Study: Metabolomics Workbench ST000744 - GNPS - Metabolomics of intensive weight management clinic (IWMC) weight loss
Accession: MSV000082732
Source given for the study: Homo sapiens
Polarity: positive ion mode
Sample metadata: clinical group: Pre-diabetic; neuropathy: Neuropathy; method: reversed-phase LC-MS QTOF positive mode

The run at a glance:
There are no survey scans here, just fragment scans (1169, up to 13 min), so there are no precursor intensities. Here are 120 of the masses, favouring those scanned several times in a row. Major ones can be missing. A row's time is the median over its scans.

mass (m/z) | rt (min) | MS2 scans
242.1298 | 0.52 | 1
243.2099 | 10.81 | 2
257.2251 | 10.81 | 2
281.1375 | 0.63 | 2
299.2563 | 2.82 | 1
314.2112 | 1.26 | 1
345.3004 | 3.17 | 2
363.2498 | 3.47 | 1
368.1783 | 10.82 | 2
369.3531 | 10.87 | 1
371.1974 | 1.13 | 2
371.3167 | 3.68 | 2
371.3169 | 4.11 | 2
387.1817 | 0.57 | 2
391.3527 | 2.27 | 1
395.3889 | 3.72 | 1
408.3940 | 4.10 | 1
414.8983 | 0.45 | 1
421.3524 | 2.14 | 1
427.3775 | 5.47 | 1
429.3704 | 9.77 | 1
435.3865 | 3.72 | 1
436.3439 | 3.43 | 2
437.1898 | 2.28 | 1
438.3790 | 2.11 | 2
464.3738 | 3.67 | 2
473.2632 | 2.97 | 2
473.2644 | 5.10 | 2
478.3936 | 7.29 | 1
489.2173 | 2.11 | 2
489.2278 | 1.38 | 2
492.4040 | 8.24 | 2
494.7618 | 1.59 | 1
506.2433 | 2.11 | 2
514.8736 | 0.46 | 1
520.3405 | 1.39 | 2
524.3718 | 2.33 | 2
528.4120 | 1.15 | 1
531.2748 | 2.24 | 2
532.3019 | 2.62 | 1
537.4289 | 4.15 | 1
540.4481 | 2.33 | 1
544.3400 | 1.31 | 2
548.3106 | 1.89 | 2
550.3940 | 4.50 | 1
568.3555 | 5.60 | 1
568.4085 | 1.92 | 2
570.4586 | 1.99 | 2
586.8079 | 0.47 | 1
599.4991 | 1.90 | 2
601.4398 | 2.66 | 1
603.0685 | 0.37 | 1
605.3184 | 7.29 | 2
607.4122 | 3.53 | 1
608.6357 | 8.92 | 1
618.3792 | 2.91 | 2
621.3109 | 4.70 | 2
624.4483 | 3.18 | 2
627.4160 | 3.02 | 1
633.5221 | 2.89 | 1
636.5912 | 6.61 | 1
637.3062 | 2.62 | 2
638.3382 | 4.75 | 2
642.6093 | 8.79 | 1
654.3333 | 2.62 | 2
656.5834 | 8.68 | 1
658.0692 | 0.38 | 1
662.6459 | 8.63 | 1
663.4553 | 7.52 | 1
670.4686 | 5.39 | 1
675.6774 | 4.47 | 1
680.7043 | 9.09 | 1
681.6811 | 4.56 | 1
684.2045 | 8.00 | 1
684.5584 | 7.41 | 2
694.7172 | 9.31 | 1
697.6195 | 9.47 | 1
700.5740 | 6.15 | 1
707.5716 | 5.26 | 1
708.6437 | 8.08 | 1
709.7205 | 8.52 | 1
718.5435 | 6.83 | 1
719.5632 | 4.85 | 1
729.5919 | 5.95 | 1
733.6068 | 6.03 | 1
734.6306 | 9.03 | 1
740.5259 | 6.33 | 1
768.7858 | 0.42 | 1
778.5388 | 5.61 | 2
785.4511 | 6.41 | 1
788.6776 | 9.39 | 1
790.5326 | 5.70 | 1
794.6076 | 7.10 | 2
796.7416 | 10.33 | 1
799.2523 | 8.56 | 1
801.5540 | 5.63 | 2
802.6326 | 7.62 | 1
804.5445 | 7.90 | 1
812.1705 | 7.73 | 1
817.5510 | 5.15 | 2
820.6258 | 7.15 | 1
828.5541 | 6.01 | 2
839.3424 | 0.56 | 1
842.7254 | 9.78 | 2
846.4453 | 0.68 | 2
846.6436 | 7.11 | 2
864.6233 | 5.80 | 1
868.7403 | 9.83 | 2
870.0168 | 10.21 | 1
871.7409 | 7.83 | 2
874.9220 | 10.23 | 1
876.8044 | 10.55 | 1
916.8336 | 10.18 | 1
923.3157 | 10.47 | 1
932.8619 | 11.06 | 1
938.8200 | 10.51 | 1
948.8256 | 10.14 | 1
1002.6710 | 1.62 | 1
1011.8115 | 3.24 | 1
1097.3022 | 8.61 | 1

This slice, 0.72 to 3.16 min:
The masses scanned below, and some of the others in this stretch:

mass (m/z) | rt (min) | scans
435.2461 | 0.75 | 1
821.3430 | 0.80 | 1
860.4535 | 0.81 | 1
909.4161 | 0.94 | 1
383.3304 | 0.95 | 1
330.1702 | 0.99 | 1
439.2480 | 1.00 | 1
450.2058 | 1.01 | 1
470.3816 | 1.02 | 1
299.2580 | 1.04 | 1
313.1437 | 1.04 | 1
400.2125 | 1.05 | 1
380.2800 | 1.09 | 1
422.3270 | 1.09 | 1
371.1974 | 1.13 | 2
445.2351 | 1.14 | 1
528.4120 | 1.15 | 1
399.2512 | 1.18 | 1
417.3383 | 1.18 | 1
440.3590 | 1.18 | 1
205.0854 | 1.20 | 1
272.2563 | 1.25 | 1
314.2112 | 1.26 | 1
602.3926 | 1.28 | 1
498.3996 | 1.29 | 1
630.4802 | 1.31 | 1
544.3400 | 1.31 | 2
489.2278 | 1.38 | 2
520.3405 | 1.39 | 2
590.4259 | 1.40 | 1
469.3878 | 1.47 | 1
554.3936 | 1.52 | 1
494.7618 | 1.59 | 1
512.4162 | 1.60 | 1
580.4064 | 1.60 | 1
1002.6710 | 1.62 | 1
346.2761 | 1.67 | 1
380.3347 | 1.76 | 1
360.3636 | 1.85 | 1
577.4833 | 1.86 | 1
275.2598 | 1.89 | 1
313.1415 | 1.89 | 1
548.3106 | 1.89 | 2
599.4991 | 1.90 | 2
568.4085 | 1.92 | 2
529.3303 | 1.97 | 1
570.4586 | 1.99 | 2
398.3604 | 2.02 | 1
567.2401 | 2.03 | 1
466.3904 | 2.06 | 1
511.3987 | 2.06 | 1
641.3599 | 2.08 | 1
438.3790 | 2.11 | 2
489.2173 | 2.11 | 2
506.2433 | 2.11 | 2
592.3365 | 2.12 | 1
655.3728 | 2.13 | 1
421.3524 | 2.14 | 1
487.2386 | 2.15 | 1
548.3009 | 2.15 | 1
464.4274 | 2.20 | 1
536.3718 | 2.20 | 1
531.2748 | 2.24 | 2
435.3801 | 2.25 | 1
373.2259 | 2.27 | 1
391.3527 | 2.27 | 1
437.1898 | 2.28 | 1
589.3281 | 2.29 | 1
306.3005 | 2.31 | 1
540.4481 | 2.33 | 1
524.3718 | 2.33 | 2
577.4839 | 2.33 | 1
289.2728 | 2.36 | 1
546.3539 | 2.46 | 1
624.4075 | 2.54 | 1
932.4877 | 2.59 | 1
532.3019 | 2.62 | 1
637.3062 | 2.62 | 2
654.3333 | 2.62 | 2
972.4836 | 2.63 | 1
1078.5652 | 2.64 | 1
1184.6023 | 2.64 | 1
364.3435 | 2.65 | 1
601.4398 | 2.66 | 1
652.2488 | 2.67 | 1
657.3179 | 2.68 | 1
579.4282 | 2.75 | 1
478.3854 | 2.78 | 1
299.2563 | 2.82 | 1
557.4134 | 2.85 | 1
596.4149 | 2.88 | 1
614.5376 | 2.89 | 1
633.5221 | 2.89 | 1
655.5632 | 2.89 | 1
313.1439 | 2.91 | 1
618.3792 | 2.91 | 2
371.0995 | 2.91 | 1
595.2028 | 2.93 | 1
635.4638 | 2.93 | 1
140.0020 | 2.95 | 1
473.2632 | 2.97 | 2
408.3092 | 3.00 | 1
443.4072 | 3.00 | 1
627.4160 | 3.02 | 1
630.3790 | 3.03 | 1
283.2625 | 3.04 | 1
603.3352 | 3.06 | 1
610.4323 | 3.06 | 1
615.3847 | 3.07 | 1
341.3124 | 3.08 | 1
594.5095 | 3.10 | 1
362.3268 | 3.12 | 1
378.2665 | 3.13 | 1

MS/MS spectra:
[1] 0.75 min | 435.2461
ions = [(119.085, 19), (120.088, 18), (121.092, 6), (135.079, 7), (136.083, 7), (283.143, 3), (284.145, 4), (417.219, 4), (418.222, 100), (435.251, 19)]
By mass alone: 119.085 C9H11+. Tentative formulas, best first: C21H36N2NaO6+ 0.23. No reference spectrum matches.

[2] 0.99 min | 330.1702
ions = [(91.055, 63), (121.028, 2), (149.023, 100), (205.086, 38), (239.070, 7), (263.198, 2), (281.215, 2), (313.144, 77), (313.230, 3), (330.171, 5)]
Fragments: 313.144 C19H21O4+, 149.023 C8H5O3+. Benzyl butyl phthalate, CCCCOC(=O)c1ccccc1C(=O)OCc1ccccc1 or a close isomer (C19H20O4, [M+NH4]+). Likely class: Benzene and substituted derivatives.

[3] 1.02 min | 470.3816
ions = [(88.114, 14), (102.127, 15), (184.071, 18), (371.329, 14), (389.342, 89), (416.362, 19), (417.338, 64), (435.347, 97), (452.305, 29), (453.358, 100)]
Assigned product ions: 453.358 C27H49O5+, 435.347 C27H47O4+. Ion formula C27H52NO5+; adduct and structure open.

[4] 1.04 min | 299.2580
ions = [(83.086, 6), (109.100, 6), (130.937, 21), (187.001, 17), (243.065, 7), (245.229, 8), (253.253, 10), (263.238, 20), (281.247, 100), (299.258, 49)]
Assigned product ions: 281.247 C18H33O2+, 263.238 C18H31O+, 253.253 C17H33O+. Likely formula C18H34O3 ([M+H]+, ion C18H35O3+). Likely class: Fatty Acyls.
Structure candidates for C18H34O3 [M+H]+, most likely first: 10-Oxooctadecanoic acid, CCCCCCCCC(=O)CCCCCCCCC(=O)O, p=0.16 | FA 18:1+1O, CCCCCCCCC1OC1CCCCCCCC(=O)O, p=0.07 | 9-Oxooctadecanoic acid, CCCCCCCCCC(=O)CCCCCCCC(=O)O, p=0.04 | 8-oxo-octadecanoic acid, CCCCCCCCCCC(=O)CCCCCCC(=O)O, p=0.04 | none of these, p=0.69

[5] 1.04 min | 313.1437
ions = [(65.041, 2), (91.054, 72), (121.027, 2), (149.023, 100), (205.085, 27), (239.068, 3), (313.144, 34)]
Elutes with scan 2, and together they fit one molecule, C19H20O4, as [M+NH4]+ there and [M+H]+ here. That would make the ion C19H21O4+.

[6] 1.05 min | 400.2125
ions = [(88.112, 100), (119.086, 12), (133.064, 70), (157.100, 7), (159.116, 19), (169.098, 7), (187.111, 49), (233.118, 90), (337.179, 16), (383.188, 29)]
Fragments: 233.118 C14H17O3+, 187.111 C13H15O+, 159.116 C12H15+, 133.064 C9H9O+. Ion formula C23H30NO5+; adduct and structure open.

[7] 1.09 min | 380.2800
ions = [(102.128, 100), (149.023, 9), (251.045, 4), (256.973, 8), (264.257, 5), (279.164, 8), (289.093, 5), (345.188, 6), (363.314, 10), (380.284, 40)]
By mass alone: 102.128 C6H16N+. Tentative formulas, best first: C22H38NO4+ 0.20. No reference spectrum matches.

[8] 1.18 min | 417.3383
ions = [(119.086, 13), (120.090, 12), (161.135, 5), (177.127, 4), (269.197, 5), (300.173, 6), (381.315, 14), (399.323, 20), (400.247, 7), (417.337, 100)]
Losses from the precursor: 2 H2O to 381.315. Assigned ions: 399.323 C27H43O2+, 381.315 C27H41O+. Likely formula C27H44O3 ([M+H]+, ion C27H45O3+).
Structure candidates for C27H44O3 [M+H]+, most likely first: Calcitriol, C=C1C(=CC=C2CCCC3(C)C2CCC3C(C)CCCC(C)(C)O)CC(O)CC1O, p=0.35 | Secalciferol, C=C1CCC(O)CC1=CC=C1CCCC2(C)C1CCC2C(C)CCC(O)C(C)(C)O, p=0.21 | Tacalcitol, C=C1C(=CC=C2CCCC3(C)C2CCC3C(C)CCC(O)C(C)C)CC(O)CC1O, p=0.10 | 20S,24S-dihydroxycholecalciferol, C=C1CCC(O)CC1=CC=C1CCCC2(C)C1CCC2C(C)(O)CCC(O)C(C)C, p=0.06 | none of these, p=0.28

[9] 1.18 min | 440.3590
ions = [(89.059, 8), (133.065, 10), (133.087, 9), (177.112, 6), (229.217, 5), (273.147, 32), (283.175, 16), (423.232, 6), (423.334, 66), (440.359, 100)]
Assigned product ions: 423.334 C22H47O7+, 283.175 C12H27O7+, 177.112 C8H17O4+, 133.087 C6H13O3+, 133.065 C9H9O+, 89.059 C4H9O2+. [M+NH4]+ of C22H46O7; a weak lead is CCCCCCCCCCOCCOCCOCCOCCOCCOCCO or something close to it.

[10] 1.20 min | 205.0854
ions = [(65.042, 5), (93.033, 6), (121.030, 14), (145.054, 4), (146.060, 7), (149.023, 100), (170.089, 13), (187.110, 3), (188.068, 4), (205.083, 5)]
Losses from the precursor: C4H8 to 149.023. Likely formula C12H12O3 ([M+H]+, ion C12H13O3+). This scan alone may not settle the call.
Structure candidates for C12H14O4 [M+H-H2O]+, most likely first: Diethyl phthalate, CCOC(=O)c1ccccc1C(=O)OCC, p=0.07 | Monobutyl phthalate, CCCCOC(=O)c1ccccc1C(=O)O, p=0.05 | none of these, p=0.88

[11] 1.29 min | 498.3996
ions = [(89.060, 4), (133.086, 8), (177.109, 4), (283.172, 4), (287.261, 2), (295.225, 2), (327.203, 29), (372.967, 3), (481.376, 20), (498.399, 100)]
Assigned ions: 481.376 C25H53O8+, 327.203 C14H31O8+, 133.086 C6H13O3+. Likely formula C25H52O8 ([M+NH4]+, ion C25H56NO8+).

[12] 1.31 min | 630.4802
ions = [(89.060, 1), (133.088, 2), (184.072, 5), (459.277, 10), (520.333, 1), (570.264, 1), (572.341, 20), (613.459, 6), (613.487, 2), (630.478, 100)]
Fragment formulas: 459.277 C20H43O11+, 89.060 C4H9O2+. Likely formula C31H64O11 ([M+NH4]+, ion C31H68NO11+).

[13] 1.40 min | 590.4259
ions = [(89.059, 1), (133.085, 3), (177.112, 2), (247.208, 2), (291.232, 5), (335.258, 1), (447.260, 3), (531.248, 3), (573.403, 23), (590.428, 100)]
Assigned ions: 573.403 C31H57O9+, 447.260 C22H39O9+, 291.232 C19H31O2+. Likely formula C31H56O9 ([M+NH4]+, ion C31H60NO9+). Likely class: Phenol ethers.
Structure candidates for C31H56O9 [M+NH4]+, most likely first: CCCCCCCCCc1ccc(OCCOCCOCCOCCOCCOCCOCCOCCO)cc1, p=0.43 | CCCCCCC(C)(C)c1ccc(OCCOCCOCCOCCOCCOCCOCCOCCO)cc1, p=0.11 | CCCCC(CCCC)c1ccc(OCCOCCOCCOCCOCCOCCOCCOCCO)cc1, p=0.04 | CCC(C)CCC(CC)c1ccc(OCCOCCOCCOCCOCCOCCOCCOCCO)cc1, p=0.04 | none of these, p=0.38

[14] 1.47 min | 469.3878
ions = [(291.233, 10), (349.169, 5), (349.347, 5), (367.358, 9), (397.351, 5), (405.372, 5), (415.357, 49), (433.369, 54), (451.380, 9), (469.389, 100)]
Assigned ions: 433.369 C28H49O3+, 415.357 C28H47O2+. Likely formula C28H52O5 ([M+H]+, ion C28H53O5+).

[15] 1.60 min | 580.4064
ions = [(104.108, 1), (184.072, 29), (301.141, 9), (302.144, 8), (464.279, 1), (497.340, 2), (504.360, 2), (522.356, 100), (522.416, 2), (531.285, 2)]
Tentative composition C27H59NNaO10+. Another ion of the same compound would help confirm this.

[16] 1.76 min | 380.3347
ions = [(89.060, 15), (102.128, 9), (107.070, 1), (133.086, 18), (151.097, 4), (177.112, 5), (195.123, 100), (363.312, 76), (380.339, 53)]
Fragments: 363.312 C20H43O5+, 195.123 C8H19O5+, 151.097 C6H15O4+. [M+NH4]+ of C20H42O5; probably 3,6,9,12-Tetraoxatetracosan-1-ol, CCCCCCCCCCCCOCCOCCOCCOCCO or a near isomer. Likely class: Organooxygen compounds.

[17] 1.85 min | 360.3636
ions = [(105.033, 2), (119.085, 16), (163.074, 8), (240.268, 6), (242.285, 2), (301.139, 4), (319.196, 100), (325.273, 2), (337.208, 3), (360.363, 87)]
Assigned product ions: 240.268 C16H34N+, 119.085 C9H11+. Tentative composition C25H46N+.

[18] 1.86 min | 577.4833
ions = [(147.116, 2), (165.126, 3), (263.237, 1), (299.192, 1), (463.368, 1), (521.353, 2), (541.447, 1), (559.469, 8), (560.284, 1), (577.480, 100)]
Peaks explained: 559.469 C36H63O4+, 165.126 C11H17O+. Ion formula C36H65O5+; adduct and structure open.

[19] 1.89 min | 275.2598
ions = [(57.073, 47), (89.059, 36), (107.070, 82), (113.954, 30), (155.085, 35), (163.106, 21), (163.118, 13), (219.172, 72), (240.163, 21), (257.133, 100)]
By mass alone: 107.070 C4H11O3+. No confident formula. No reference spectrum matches.

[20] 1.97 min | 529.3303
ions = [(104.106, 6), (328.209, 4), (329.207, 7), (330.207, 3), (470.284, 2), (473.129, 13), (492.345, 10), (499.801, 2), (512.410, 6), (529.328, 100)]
By mass alone: 104.106 C5H14NO+. Often a marker: 104.106 (choline); isomers are possible. No confident formula. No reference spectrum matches.

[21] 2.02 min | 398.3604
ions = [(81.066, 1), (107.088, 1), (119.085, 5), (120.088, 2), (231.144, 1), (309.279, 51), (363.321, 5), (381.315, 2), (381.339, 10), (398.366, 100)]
Losses from the precursor: H2O + NH3 to 363.321. By mass alone: 119.085 C9H11+. No confident formula. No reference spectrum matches.

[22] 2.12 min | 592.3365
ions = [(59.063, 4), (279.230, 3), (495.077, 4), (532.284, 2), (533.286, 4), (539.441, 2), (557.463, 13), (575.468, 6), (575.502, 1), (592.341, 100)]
No confident formula. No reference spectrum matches.

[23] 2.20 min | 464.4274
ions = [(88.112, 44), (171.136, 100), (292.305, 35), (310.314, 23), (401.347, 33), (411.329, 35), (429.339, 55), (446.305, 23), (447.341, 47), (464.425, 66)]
By mass alone: 88.112 C5H14N+. No confident formula. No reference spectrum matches.

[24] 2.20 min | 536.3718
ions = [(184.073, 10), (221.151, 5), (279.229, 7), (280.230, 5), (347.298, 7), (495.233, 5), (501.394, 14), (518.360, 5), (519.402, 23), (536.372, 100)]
Losses from the precursor: H2O to 518.360. Ion formula C27H55NO7P+; adduct and structure open. This scan alone may not settle the call.

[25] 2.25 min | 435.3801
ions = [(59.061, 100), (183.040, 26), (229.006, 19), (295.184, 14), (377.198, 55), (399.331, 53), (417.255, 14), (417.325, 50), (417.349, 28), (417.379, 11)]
Tentative composition C23H51N2O5+. Another ion of the same compound would help confirm this.

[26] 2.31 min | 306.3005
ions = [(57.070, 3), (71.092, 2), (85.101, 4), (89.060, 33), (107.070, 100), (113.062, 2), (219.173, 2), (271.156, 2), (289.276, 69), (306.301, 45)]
Fragment formulas: 107.070 C4H11O3+, 85.101 C6H13+. Likely formula C17H36O3 ([M+NH4]+, ion C17H40NO3+). Likely class: Organooxygen compounds.
Structure candidates for C17H36O3 [M+NH4]+, most likely first: 2-(2-tridecoxyethoxy)ethanol, CCCCCCCCCCCCCOCCOCCO, p=0.44 | 2-[2-(11-methyldodecoxy)ethoxy]ethanol, CC(C)CCCCCCCCCCOCCOCCO, p=0.03 | none of these, p=0.53

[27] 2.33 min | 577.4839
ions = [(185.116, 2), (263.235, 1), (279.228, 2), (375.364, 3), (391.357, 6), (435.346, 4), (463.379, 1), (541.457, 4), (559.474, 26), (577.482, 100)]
Tentative composition C36H65O5+. Another ion of the same compound would help confirm this.

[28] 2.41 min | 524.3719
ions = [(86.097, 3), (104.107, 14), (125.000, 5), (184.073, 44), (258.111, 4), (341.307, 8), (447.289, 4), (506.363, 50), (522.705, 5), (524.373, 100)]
Fragments are those of a lysophosphatidylcholine. Mass fits LPC 18:0, C26H54NO7P, as [M+H]+. The spectrum gives chain length, not branching or attachment site.

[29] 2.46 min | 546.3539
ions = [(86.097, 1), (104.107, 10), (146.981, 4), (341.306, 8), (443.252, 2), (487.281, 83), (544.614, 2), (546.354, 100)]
Fragments: 487.281 C23H45NaO7P+, 443.252 C21H41NaO6P+, 341.306 C21H41O3+, 146.981 C2H5NaO4P+, 104.107 C5H14NO+. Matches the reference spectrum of LPC 18:0: C26H54NO7P, ion [M+Na]+. (lysophosphatidylcholine)

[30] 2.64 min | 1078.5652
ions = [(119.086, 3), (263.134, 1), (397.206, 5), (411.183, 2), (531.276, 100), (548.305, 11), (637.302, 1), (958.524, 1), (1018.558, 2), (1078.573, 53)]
Tentative composition C66H80NO12+. Another ion of the same compound would help confirm this. Much of the strong signal is not assigned to this ion.

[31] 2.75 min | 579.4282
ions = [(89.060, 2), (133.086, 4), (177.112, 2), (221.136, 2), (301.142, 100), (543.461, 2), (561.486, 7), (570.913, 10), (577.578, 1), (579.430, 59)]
Tentative formulas, best first: C34H59O7+ 0.46. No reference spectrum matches.

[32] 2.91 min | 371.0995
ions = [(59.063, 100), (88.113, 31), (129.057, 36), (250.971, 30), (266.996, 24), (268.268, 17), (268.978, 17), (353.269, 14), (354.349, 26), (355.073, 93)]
Reads as siloxane background ion.

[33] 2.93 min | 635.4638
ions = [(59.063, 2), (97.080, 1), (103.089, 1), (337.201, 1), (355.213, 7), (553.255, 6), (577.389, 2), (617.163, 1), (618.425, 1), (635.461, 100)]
Tentative composition C36H68KO6+. Another ion of the same compound would help confirm this.

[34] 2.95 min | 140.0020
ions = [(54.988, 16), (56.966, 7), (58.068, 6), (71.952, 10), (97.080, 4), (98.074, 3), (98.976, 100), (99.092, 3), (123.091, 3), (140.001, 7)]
Reads as inorganic or metal-containing ion.

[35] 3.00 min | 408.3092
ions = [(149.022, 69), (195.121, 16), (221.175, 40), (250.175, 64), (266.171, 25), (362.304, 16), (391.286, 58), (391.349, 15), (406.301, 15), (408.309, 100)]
Losses from the precursor: CH2O2 to 362.304. Fragments: 391.286 C24H39O4+, 362.304 C23H40NO2+, 221.175 C11H25O4+. Ion formula C24H42NO4+; adduct and structure open.

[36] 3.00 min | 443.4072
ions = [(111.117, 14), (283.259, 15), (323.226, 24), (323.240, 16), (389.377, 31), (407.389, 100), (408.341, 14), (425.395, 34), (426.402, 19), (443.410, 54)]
Losses from the precursor: H2O to 425.395. Likely formula C27H54O4 ([M+H]+, ion C27H55O4+). This scan alone may not settle the call.
Structure candidates for C27H54O4 [M+H]+, most likely first: 17,20-dihydroxyheptacosanoic acid, CCCCCCCC(O)CCC(O)CCCCCCCCCCCCCCCC(=O)O, p=0.17 | 10,13-dihydroxyheptacosanoic acid, CCCCCCCCCCCCCCC(O)CCC(O)CCCCCCCCC(=O)O, p=0.07 | 18,21-dihydroxyheptacosanoic acid, CCCCCCC(O)CCC(O)CCCCCCCCCCCCCCCCC(=O)O, p=0.05 | 16,19-dihydroxyheptacosanoic acid, CCCCCCCCC(O)CCC(O)CCCCCCCCCCCCCCC(=O)O, p=0.04 | none of these, p=0.67

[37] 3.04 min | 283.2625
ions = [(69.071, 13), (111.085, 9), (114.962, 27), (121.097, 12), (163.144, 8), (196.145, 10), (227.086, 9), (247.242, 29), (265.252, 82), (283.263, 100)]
Fragment formulas: 265.252 C18H33O+, 247.242 C18H31+. Ion formula C18H35O2+; adduct and structure open. Likely class: Fatty Acyls. May be an in-source fragment.

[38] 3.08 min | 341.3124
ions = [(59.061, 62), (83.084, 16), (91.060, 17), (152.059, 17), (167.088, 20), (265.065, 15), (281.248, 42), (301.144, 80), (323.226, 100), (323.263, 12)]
By mass alone: 83.084 C6H11+, 59.061 C2H7N2+. No confident formula. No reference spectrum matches.

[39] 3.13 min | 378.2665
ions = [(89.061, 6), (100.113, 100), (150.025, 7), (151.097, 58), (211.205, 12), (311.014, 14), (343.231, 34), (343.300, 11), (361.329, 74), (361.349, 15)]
By mass alone: 100.113 C6H14N+, 89.061 C4H9O2+. No confident formula. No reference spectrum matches.

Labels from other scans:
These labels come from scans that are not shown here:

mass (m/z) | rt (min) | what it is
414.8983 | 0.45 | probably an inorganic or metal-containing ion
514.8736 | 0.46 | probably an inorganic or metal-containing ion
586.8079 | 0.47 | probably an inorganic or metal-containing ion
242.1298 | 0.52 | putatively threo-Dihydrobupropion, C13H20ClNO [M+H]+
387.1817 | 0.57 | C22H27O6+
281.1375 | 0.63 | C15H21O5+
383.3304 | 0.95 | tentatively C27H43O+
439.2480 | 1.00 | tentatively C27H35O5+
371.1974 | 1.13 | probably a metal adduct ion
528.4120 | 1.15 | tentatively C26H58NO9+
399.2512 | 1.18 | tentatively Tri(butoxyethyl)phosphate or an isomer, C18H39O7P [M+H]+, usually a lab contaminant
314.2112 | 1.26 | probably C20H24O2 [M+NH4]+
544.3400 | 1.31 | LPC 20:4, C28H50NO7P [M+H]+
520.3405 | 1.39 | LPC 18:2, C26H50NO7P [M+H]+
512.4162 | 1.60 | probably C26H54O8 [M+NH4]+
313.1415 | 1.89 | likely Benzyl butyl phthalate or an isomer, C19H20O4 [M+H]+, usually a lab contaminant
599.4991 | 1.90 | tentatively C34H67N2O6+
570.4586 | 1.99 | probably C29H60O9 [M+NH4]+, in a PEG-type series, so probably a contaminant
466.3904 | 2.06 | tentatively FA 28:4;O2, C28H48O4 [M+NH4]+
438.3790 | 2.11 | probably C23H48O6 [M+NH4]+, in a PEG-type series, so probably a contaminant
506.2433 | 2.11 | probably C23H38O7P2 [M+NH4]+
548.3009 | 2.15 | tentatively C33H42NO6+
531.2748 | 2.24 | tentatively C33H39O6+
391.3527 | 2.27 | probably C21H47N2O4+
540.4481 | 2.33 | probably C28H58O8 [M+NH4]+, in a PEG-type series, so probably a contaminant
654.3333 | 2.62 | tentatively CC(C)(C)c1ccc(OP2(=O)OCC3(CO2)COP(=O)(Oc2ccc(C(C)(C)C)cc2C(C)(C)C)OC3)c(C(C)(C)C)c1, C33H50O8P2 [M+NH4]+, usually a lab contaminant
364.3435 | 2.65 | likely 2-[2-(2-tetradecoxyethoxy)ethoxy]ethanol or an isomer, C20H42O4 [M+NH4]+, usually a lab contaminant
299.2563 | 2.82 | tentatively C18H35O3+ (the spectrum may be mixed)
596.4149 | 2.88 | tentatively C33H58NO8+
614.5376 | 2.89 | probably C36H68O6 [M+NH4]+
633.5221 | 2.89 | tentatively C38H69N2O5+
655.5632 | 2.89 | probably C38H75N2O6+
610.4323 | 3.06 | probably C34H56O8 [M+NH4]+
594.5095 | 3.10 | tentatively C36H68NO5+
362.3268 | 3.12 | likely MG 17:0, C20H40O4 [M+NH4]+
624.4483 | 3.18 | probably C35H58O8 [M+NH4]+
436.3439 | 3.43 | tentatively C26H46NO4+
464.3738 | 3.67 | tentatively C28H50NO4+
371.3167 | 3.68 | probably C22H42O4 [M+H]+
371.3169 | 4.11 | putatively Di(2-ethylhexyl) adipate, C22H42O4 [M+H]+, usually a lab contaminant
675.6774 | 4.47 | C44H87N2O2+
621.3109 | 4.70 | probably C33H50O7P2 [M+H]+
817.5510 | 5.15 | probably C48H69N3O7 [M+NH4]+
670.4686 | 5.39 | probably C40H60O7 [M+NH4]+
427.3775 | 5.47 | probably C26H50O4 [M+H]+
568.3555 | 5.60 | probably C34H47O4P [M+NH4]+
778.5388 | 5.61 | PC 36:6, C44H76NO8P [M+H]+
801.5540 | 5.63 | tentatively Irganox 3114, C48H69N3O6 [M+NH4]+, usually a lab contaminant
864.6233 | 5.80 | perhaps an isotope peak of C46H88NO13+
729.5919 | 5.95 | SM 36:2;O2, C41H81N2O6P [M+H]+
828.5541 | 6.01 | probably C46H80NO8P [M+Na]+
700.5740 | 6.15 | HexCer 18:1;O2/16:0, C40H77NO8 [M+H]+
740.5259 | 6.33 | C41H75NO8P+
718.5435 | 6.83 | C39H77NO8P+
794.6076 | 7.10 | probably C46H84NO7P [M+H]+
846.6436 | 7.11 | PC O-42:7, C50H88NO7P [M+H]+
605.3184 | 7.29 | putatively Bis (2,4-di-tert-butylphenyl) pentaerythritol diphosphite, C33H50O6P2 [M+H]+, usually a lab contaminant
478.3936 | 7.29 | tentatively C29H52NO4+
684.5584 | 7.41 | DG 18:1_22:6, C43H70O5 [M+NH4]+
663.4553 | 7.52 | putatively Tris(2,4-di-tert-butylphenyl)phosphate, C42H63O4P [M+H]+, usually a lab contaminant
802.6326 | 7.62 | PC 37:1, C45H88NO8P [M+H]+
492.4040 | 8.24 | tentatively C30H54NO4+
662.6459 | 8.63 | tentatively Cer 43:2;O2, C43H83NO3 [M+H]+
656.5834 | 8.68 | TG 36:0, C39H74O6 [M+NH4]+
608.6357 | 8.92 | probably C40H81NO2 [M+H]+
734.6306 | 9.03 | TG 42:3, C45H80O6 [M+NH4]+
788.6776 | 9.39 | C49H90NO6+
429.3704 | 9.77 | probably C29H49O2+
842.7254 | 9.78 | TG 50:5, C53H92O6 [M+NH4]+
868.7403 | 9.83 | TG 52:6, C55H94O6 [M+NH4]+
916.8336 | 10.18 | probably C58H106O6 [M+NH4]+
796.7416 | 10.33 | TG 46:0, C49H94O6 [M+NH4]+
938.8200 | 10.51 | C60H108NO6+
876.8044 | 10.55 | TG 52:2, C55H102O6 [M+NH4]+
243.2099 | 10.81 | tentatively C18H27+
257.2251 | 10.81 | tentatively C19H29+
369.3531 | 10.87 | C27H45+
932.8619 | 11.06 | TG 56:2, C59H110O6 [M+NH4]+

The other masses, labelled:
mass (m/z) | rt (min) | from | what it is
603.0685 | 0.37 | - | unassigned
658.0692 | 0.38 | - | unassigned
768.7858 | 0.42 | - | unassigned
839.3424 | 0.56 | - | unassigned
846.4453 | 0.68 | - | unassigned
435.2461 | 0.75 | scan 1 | unassigned
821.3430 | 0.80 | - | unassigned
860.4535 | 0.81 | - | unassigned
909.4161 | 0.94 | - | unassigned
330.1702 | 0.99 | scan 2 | Benzyl butyl phthalate or an isomer, C19H20O4 [M+NH4]+, usually a lab contaminant
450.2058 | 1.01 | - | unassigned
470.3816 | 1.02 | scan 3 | C27H52NO5+
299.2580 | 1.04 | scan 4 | probably C18H34O3 [M+H]+
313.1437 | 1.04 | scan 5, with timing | probably [M+H]+ of the molecule that gives 330.1702 (Benzyl butyl phthalate or an isomer), usually a lab contaminant
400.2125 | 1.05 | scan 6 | C23H30NO5+
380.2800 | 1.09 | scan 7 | unassigned
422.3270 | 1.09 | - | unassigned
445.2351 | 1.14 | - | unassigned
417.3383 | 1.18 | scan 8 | probably C27H44O3 [M+H]+
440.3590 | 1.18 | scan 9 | tentatively CCCCCCCCCCOCCOCCOCCOCCOCCOCCO or an isomer, C22H46O7 [M+NH4]+, usually a lab contaminant
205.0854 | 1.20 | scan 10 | probably C12H12O3 [M+H]+
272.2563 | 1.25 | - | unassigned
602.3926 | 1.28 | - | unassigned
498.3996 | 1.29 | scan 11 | probably C25H52O8 [M+NH4]+
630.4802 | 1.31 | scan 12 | probably C31H64O11 [M+NH4]+
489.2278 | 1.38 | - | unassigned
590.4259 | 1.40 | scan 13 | probably C31H56O9 [M+NH4]+
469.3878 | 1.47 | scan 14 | probably C28H52O5 [M+H]+
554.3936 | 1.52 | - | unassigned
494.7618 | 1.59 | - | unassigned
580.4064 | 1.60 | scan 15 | tentatively C27H59NNaO10+
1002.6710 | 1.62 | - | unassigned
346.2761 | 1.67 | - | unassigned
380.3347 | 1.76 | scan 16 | likely 3,6,9,12-Tetraoxatetracosan-1-ol or an isomer, C20H42O5 [M+NH4]+, usually a lab contaminant
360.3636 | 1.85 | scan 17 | tentatively C25H46N+
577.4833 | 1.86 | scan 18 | C36H65O5+
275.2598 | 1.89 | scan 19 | unassigned
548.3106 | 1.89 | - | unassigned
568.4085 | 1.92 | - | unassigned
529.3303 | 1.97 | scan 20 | unassigned
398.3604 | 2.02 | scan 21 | unassigned
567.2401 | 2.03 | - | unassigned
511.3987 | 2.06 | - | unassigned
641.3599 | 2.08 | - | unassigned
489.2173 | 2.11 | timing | probably [M+H]+ of the molecule that gives 506.2433 (C23H38O7P2)
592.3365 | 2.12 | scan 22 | unassigned
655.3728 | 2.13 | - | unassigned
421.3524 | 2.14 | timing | probably [M+H]+ of the molecule that gives 438.3790 (C23H48O6), in a PEG-type series, so probably a contaminant
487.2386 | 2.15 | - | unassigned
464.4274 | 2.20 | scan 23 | unassigned
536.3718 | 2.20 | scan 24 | probably C27H55NO7P+
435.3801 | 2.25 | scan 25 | tentatively C23H51N2O5+
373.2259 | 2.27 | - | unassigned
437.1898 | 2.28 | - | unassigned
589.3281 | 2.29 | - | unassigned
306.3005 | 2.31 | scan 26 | probably C17H36O3 [M+NH4]+, in a PEG-type series, so probably a contaminant
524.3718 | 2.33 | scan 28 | LPC 18:0, C26H54NO7P [M+H]+
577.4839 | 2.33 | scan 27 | tentatively C36H65O5+
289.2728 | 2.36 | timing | probably [M+H]+ of the molecule that gives 306.3005 (C17H36O3), in a PEG-type series, so probably a contaminant
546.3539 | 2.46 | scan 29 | putatively LPC 18:0, C26H54NO7P [M+Na]+
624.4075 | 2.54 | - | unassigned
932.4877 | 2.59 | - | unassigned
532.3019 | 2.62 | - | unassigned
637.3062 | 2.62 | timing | probably [M+H]+ of the molecule that gives 654.3333 (C33H50O8P2), usually a lab contaminant
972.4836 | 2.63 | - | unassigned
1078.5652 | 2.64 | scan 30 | tentatively C66H80NO12+ (the spectrum may be mixed)
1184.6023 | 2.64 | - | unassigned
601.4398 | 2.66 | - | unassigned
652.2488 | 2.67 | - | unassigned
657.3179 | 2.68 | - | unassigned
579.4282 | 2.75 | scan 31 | unassigned
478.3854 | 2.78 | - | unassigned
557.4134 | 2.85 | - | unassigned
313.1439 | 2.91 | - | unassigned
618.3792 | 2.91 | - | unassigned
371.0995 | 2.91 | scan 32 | probably a siloxane background ion
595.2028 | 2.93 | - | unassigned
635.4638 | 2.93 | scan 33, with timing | probably [M+K]+ of the molecule that gives 614.5376 (C36H68O6)
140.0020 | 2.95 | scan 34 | probably an inorganic or metal-containing ion
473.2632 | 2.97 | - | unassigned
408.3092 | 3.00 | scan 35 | probably C24H42NO4+
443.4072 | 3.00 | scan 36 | probably C27H54O4 [M+H]+
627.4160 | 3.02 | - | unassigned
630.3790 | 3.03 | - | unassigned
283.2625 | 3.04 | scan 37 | C18H35O2+
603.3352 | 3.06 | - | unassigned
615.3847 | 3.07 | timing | probably [M+Na]+ of the molecule that gives 610.4323 (C34H56O8)
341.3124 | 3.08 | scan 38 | unassigned
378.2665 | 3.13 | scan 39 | unassigned
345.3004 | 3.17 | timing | probably [M+H]+ of the molecule that gives 362.3268 (likely MG 17:0)
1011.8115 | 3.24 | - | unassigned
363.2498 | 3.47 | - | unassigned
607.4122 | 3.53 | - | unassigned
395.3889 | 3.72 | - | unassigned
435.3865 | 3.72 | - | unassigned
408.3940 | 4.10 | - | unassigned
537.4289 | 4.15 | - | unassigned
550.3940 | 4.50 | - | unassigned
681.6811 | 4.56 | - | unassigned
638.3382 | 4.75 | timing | probably [M+NH4]+ of the molecule that gives 621.3109 (C33H50O7P2)
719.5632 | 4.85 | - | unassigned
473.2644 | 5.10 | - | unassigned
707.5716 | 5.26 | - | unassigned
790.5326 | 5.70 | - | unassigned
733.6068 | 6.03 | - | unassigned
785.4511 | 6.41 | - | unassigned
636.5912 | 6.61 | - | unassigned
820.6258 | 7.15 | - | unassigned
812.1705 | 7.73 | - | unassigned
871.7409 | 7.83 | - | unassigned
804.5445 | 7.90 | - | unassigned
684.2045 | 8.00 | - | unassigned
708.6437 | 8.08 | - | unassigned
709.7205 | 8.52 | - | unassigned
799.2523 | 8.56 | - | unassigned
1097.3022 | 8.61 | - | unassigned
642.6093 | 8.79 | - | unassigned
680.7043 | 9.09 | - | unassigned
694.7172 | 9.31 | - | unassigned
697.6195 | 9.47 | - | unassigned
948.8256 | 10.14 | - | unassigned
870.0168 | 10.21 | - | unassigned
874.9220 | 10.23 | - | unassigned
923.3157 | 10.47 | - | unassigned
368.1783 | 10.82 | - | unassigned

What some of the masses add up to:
- At 0.99 min, 2 masses probably come from one molecule, Benzyl butyl phthalate or an isomer (C19H20O4), usually a lab contaminant: 330.1702 [M+NH4]+ and 313.1437 [M+H]+.
- At 2.11 min, 2 masses probably come from one molecule, C23H48O6, in a PEG-type series, so probably a contaminant: 438.3790 [M+NH4]+ and 421.3524 [M+H]+.
- At 2.11 min, 2 masses probably come from one molecule, C23H38O7P2: 506.2433 [M+NH4]+ and 489.2173 [M+H]+.
- At 2.31 min, 2 masses probably come from one molecule, C17H36O3, in a PEG-type series, so probably a contaminant: 306.3005 [M+NH4]+ and 289.2728 [M+H]+.
- At 2.62 min, 2 masses probably come from one molecule, tentatively CC(C)(C)c1ccc(OP2(=O)OCC3(CO2)COP(=O)(Oc2ccc(C(C)(C)C)cc2C(C)(C)C)OC3)c(C(C)(C)C)c1 (C33H50O8P2), usually a lab contaminant: 654.3333 [M+NH4]+ and 637.3062 [M+H]+.
- At 2.89 min, 2 masses probably come from one molecule, C36H68O6: 614.5376 [M+NH4]+ and 635.4638 [M+K]+.
- At 3.06 min, 2 masses probably come from one molecule, C34H56O8: 610.4323 [M+NH4]+ and 615.3847 [M+Na]+.
- At 3.12 min, 2 masses probably come from one molecule, likely MG 17:0 (C20H40O4): 362.3268 [M+NH4]+ and 345.3004 [M+H]+.
- At 4.70 min, 2 masses probably come from one molecule, C33H50O7P2: 621.3109 [M+H]+ and 638.3382 [M+NH4]+.